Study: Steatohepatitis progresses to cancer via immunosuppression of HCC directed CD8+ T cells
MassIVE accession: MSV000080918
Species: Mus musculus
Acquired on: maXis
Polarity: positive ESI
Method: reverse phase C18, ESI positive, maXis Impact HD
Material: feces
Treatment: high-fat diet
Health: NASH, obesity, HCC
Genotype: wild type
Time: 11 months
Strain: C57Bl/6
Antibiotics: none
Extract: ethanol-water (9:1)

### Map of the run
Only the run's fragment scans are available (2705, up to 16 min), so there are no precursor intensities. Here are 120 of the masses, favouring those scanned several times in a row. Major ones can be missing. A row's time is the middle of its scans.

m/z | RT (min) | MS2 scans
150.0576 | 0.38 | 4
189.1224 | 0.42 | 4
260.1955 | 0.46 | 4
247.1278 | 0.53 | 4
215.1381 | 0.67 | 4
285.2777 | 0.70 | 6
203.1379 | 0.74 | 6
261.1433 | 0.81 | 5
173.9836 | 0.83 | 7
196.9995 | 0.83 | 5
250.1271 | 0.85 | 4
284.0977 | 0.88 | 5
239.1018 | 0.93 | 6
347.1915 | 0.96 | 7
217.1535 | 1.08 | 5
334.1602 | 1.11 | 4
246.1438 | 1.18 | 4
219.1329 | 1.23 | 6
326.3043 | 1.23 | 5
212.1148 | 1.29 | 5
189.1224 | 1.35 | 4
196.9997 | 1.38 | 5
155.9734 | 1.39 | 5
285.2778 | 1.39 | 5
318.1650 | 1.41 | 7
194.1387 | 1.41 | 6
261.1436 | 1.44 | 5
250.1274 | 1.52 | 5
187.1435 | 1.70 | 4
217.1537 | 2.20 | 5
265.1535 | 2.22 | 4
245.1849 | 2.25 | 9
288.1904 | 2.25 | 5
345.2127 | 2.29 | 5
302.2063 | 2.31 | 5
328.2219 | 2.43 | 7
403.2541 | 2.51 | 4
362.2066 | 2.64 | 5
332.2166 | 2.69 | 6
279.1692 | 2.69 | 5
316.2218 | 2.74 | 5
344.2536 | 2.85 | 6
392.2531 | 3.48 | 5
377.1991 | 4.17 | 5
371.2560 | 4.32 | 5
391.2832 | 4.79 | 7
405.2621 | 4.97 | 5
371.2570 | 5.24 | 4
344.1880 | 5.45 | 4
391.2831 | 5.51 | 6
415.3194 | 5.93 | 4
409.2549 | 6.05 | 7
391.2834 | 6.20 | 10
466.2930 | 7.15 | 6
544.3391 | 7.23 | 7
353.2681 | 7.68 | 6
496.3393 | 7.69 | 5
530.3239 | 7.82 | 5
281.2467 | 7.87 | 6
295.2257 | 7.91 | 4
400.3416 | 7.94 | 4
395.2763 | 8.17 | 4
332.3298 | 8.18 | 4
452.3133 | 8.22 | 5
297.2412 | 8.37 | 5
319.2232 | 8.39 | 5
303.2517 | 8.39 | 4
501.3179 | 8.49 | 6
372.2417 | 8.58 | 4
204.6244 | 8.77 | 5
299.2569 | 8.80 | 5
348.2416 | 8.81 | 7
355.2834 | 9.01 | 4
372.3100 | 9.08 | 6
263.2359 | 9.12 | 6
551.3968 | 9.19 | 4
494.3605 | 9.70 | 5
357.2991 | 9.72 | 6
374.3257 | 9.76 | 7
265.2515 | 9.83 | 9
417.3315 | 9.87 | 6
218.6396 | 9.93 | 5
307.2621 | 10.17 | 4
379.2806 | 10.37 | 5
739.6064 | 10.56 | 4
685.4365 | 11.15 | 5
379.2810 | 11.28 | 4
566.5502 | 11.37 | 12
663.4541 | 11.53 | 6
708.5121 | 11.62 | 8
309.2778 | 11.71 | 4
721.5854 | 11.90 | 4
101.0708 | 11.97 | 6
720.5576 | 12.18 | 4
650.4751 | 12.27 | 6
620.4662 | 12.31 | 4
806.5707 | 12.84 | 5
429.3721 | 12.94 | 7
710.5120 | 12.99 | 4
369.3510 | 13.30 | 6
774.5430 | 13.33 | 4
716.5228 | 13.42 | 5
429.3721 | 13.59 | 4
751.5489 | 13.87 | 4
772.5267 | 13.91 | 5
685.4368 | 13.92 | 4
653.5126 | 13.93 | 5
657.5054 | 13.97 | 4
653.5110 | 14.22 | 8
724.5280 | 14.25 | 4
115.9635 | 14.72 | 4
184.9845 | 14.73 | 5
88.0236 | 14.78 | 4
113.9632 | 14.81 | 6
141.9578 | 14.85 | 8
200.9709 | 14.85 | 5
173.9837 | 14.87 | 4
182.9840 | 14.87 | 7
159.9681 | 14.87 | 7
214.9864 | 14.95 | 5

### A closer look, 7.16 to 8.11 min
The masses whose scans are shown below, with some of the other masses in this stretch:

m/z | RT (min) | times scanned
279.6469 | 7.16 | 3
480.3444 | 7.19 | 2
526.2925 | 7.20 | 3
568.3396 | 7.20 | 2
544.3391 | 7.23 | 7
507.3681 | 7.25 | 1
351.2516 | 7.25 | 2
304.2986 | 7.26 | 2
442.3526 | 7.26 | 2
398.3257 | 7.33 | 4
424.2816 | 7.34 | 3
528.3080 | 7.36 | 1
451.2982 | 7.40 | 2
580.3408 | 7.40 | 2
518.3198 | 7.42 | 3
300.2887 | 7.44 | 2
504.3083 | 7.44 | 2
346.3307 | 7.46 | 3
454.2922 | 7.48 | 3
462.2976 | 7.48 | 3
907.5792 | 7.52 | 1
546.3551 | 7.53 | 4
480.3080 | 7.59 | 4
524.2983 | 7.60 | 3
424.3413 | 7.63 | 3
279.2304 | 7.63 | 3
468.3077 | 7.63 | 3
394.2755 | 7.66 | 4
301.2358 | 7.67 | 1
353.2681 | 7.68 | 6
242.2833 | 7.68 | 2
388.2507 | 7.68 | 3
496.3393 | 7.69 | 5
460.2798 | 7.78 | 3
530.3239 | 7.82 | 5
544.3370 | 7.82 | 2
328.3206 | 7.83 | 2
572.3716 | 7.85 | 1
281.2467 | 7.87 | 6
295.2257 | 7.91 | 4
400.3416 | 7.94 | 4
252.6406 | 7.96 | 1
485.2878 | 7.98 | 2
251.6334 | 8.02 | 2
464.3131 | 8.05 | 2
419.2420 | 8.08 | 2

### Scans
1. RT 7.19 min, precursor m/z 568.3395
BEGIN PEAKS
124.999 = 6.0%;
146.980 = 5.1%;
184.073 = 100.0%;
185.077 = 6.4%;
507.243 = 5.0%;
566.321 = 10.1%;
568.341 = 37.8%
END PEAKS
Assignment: Ion formula C30H51NO7P+; adduct and structure open. (p = 0.99). Class: Glycerophospholipids.
Annotated peaks:
124.999: C2H6O4P+
184.073: C5H15NO4P+
568.341: precursor

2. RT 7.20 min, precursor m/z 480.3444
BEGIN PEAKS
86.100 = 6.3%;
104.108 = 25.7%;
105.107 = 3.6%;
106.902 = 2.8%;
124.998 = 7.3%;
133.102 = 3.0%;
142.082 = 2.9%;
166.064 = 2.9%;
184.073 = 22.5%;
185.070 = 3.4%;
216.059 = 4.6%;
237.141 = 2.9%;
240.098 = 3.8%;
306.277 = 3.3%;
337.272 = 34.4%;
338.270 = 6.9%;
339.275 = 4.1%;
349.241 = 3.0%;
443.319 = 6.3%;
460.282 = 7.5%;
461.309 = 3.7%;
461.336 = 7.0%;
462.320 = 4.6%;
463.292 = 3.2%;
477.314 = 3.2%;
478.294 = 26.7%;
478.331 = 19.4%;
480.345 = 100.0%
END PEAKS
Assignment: C24H51NO6P+; most likely C24H50NO6P as [M+H]+. No structure assigned.

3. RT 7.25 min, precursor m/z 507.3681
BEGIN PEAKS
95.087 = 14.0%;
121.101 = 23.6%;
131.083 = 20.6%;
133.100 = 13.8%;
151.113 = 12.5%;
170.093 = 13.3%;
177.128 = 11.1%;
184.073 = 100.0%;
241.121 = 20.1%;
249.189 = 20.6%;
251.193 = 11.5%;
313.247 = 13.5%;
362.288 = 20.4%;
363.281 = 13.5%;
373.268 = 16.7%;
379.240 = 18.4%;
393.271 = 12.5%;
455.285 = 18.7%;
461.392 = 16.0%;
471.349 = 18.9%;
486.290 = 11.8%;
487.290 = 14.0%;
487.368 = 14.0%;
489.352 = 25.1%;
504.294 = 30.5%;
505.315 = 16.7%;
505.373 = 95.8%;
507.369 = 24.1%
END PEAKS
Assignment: Precursor loses 2 H2O to 471.349. Small ions: 121.101 C9H13+. No formula scored well. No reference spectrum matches.

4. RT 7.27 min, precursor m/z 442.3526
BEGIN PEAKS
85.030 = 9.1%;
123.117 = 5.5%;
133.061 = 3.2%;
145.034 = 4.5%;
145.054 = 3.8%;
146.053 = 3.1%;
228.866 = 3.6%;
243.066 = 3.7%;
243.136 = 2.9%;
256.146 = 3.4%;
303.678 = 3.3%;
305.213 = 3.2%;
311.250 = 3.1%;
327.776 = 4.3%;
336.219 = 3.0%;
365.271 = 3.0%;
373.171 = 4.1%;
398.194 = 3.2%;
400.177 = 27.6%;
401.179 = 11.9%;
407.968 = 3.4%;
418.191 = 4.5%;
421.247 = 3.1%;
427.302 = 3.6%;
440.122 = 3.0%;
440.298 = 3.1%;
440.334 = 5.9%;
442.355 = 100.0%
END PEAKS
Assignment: Best ion formula, uncertain: C25H48NO5+. This scan alone may not settle the call.

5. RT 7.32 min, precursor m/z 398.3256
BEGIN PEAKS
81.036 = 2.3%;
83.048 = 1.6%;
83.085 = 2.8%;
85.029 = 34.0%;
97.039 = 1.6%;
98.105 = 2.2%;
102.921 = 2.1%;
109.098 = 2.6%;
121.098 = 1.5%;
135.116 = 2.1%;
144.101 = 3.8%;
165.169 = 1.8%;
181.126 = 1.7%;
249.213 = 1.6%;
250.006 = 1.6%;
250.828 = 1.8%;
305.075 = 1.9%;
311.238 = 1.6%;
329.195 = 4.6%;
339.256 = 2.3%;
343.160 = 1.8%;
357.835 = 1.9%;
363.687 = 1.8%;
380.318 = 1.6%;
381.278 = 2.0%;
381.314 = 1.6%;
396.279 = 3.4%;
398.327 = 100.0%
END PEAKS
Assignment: Ion formula C23H44NO4+; adduct and structure open. (p = 1.00). Class: Fatty Acyls.
Annotated peaks:
83.048: C5H7O+
83.085: C6H11+
85.029: C4H5O2+
135.116: C10H15+
144.101: C7H14NO2+
398.327: precursor

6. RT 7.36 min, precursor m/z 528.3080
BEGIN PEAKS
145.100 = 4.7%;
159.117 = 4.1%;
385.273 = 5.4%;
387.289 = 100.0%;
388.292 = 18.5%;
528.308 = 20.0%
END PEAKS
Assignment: LPE 22:5, C27H46NO7P, [M+H]+; lysophosphatidylethanolamine by its class-specific fragments. Double-bond position and branching are not determined.
Annotated peaks:
145.100: C11H13+
159.117: C12H15+
385.273: C25H37O3+
387.289: C25H39O3+ loss of C2H8NO4P
528.308: precursor

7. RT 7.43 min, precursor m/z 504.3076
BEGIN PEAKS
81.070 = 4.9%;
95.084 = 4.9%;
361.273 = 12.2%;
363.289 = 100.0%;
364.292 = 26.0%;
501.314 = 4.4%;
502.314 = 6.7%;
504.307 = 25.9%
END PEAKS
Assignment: Level 3: LPE 20:3 | C25H46NO7P | [M+H]+. The chain is known only by its carbons and double bonds.
Annotated peaks:
81.070: C6H9+
95.084: C7H11+
361.273: C23H37O3+
363.289: C23H39O3+ loss of C2H8NO4P
504.307: precursor

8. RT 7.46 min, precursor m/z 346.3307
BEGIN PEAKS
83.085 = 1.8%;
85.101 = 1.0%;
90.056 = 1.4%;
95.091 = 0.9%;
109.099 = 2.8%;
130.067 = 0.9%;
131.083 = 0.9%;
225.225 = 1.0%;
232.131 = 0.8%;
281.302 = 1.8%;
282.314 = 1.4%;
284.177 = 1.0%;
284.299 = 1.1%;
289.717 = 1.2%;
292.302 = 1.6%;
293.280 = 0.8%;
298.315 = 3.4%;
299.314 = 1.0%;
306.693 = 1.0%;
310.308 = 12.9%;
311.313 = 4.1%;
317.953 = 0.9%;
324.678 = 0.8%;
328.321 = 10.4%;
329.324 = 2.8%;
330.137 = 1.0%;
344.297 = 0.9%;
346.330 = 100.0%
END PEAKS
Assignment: Ion formula C20H44NO3+; adduct and structure open. (p = 0.92).
Annotated peaks:
83.085: C6H11+
85.101: C6H13+
282.314: C19H40N+ loss of CH2O2 + H2O
310.308: C20H40NO+ loss of 2 H2O
328.321: C20H42NO2+ loss of H2O
346.330: precursor

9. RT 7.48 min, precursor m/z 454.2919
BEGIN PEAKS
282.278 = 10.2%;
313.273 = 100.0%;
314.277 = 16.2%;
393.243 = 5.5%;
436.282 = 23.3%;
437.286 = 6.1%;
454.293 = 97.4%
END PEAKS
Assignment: LPE 16:0, C21H44NO7P, [M+H]+; lysophosphatidylethanolamine by its class-specific fragments. Branching and the place of the chain on the backbone are not determined.
Annotated peaks:
282.278: C18H36NO+ loss of C3H9O6P
313.273: C19H37O3+ loss of C2H8NO4P
436.282: C21H43NO6P+ loss of H2O
454.293: precursor

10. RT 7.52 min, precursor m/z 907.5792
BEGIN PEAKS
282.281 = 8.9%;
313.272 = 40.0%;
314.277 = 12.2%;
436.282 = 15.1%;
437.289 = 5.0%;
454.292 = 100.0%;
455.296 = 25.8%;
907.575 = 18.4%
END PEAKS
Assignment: Comes out with scan 9, and the two masses fit one molecule, C21H44NO7P, as [M+H]+ there and [2M+H]+ here. That would make the ion C42H89N2O14P2+.
Annotated peaks:
313.272: C19H37O3+
907.575: precursor

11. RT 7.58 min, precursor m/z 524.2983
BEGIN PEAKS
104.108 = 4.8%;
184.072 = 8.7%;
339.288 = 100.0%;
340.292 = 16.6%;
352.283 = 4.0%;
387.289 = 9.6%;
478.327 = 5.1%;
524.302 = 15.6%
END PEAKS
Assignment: Ion formula C24H47NO9P+; adduct and structure open. (p = 1.00). Class: Glycerophospholipids.
Annotated peaks:
104.108: C5H14NO+
184.072: C5H15NO4P+
339.288: C21H39O3+ loss of C3H8NO6P
352.283: C21H38NO3+ loss of C3H9O6P
524.302: precursor

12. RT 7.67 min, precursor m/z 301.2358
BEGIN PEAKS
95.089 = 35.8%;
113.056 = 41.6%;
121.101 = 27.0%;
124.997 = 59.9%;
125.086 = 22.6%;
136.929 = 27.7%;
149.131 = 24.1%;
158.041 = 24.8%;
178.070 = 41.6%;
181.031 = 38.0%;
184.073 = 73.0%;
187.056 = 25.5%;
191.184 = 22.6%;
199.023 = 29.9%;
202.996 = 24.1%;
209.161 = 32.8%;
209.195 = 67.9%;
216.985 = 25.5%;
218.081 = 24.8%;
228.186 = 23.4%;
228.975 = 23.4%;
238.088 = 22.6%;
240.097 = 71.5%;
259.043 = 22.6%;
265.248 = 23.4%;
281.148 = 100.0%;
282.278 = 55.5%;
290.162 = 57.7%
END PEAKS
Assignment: No formula scored well. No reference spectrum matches.

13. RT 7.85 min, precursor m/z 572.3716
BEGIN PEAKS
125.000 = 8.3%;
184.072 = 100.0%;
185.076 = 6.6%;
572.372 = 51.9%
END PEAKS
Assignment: Tentatively the lipid LPC 22:4 (C30H54NO7P, [M+H]+). (p = 0.52).
Annotated peaks:
125.000: C2H6O4P+
184.072: C5H15NO4P+
572.372: precursor

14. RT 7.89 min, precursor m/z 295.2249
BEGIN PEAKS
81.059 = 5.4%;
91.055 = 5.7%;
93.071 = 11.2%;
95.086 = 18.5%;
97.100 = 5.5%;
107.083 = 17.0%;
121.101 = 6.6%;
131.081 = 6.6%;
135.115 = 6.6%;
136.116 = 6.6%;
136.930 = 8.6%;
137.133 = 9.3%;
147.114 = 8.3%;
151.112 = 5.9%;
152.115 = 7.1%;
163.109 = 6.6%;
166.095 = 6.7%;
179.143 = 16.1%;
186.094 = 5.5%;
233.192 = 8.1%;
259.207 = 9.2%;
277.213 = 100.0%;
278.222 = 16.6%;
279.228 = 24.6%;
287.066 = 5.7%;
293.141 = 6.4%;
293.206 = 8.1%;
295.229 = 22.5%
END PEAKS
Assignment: Ion formula C18H31O3+; adduct and structure open. (p = 1.00).
Annotated peaks:
91.055: C7H7+
93.071: C7H9+
95.086: C7H11+
97.100: C7H13+ loss of C11H18O3
121.101: C9H13+ loss of C9H18O3
135.115: C10H15+ loss of C8H16O3
137.133: C10H17+ loss of C8H14O3
151.112: C10H15O+ loss of C8H16O2
179.143: C12H19O+ loss of C6H12O2
277.213: C18H29O2+ loss of H2O
278.222: C18H30O2+•
295.229: precursor

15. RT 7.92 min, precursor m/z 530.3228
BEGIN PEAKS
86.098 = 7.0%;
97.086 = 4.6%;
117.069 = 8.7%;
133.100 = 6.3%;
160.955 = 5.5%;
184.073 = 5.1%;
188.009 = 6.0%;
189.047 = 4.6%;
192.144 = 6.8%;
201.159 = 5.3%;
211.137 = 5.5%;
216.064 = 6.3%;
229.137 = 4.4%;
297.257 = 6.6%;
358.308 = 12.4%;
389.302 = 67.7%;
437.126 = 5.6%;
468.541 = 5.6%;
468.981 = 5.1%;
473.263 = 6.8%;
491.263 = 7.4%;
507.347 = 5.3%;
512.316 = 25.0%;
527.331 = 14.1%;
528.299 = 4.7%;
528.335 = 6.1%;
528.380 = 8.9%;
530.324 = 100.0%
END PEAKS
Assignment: Ion formula C27H49NO7P+; adduct and structure open. (p = 0.94). Class: Glycerophospholipids.
Annotated peaks:
117.069: C9H9+
133.100: C10H13+
184.073: C5H15NO4P+
297.257: C22H33+
358.308: C24H40NO+ loss of C3H9O6P
389.302: C25H41O3+ loss of C2H8NO4P
473.263: C24H42O7P+ loss of C3H7N
512.316: C27H47NO6P+ loss of H2O
530.324: precursor

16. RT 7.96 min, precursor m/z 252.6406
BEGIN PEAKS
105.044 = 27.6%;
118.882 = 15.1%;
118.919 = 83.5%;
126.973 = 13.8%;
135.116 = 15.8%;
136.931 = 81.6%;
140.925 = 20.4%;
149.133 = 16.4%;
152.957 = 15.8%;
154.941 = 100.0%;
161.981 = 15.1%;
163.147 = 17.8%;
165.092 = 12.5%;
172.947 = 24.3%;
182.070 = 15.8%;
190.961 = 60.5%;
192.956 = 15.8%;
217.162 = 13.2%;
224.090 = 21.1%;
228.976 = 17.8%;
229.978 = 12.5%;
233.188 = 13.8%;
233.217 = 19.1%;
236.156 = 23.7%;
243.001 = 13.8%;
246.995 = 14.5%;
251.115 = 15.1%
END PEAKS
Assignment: No formula scored well. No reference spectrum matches.

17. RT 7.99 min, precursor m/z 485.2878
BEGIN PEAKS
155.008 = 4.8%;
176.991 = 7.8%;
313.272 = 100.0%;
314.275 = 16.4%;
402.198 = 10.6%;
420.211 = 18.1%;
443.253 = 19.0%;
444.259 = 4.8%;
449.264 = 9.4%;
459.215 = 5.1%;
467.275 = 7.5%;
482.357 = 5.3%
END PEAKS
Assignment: Probably LPG 16:0, C22H45O9P, as [M+H]+. (p = 0.73).
Annotated peaks:
313.272: C19H37O3+ loss of C3H9O6P
449.264: C22H42O7P+ loss of 2 H2O
467.275: C22H44O8P+ loss of H2O

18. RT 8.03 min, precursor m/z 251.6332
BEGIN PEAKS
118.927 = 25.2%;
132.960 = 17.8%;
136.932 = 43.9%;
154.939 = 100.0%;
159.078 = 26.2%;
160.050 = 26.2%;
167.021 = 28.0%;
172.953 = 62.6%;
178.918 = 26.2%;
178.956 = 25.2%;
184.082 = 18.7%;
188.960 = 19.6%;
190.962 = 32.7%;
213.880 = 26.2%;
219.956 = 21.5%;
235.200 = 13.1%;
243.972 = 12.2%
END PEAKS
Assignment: Reads as inorganic or metal-containing ion. This scan alone may not settle the call. (p = 0.68)

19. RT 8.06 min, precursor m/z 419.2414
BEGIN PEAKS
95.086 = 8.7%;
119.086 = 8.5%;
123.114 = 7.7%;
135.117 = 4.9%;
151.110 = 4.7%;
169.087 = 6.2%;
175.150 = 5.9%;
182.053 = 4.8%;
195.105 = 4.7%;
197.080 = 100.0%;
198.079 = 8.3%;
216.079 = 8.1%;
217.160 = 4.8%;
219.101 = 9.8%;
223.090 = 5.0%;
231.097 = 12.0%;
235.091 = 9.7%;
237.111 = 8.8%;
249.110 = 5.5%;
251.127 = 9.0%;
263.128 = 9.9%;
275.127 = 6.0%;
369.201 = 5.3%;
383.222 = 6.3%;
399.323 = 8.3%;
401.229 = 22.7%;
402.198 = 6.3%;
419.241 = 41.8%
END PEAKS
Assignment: Ion formula C24H35O6+; adduct and structure open. (p = 1.00). Class: Prenol lipids.
Annotated peaks:
95.086: C7H11+
119.086: C9H11+
135.117: C10H15+
151.110: C10H15O+
197.080: C10H13O4+
219.101: C13H15O3+
237.111: C13H17O4+ loss of C11H18O2
249.110: C14H17O4+ loss of C10H18O2
251.127: C14H19O4+ loss of C10H16O2
263.128: C15H19O4+ loss of C9H16O2
275.127: C16H19O4+ loss of C8H16O2
383.222: C24H31O4+ loss of 2 H2O
401.229: C24H33O5+ loss of H2O
419.241: precursor

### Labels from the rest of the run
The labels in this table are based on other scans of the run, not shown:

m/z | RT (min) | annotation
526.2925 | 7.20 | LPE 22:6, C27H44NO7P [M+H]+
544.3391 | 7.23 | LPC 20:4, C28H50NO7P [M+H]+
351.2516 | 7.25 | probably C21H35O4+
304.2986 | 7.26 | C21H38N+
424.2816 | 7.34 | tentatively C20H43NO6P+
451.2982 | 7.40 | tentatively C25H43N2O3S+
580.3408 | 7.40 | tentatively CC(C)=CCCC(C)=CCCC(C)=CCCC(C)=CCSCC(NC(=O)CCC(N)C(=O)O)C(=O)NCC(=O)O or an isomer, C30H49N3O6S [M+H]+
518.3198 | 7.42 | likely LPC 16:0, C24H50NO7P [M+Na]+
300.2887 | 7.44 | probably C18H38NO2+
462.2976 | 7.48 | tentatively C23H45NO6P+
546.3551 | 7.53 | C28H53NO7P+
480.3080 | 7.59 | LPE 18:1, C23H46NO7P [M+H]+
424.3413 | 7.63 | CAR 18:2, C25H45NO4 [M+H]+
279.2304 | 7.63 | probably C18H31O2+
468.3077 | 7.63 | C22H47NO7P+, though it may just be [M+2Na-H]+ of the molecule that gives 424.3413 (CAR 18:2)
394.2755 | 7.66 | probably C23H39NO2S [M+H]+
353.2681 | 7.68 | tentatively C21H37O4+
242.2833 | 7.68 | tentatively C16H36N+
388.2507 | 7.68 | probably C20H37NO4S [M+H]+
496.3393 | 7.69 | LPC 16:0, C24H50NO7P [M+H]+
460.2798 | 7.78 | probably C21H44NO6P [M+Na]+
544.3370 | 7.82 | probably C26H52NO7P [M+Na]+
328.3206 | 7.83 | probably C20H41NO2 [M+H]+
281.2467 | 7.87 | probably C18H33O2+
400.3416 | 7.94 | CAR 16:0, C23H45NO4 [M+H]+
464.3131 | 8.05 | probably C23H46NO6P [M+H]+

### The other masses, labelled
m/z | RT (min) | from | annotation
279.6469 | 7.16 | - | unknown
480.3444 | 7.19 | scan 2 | probably C24H50NO6P [M+H]+
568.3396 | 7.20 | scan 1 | C30H51NO7P+
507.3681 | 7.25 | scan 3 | unknown
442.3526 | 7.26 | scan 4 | tentatively C25H48NO5+
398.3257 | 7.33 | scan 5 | C23H44NO4+
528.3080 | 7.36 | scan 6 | LPE 22:5, C27H46NO7P [M+H]+
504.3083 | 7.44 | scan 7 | LPE 20:3, C25H46NO7P [M+H]+
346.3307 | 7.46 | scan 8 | C20H44NO3+
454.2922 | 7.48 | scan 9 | LPE 16:0, C21H44NO7P [M+H]+
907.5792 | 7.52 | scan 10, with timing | probably [2M+H]+ of the molecule that gives 454.2922 (LPE 16:0)
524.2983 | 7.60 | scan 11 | C24H47NO9P+
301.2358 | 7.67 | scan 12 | unknown
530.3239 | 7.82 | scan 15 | C27H49NO7P+
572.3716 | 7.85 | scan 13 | tentatively LPC 22:4, C30H54NO7P [M+H]+
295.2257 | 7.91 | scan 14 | C18H31O3+
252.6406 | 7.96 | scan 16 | unknown
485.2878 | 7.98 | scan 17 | likely LPG 16:0, C22H45O9P [M+H]+
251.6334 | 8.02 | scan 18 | probably an inorganic or metal-containing ion
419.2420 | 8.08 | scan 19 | C24H35O6+

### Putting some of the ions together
- At 7.48 min, 2 masses probably come from one molecule, LPE 16:0 (C21H44NO7P): 454.2922 [M+H]+ and 907.5792 [2M+H]+.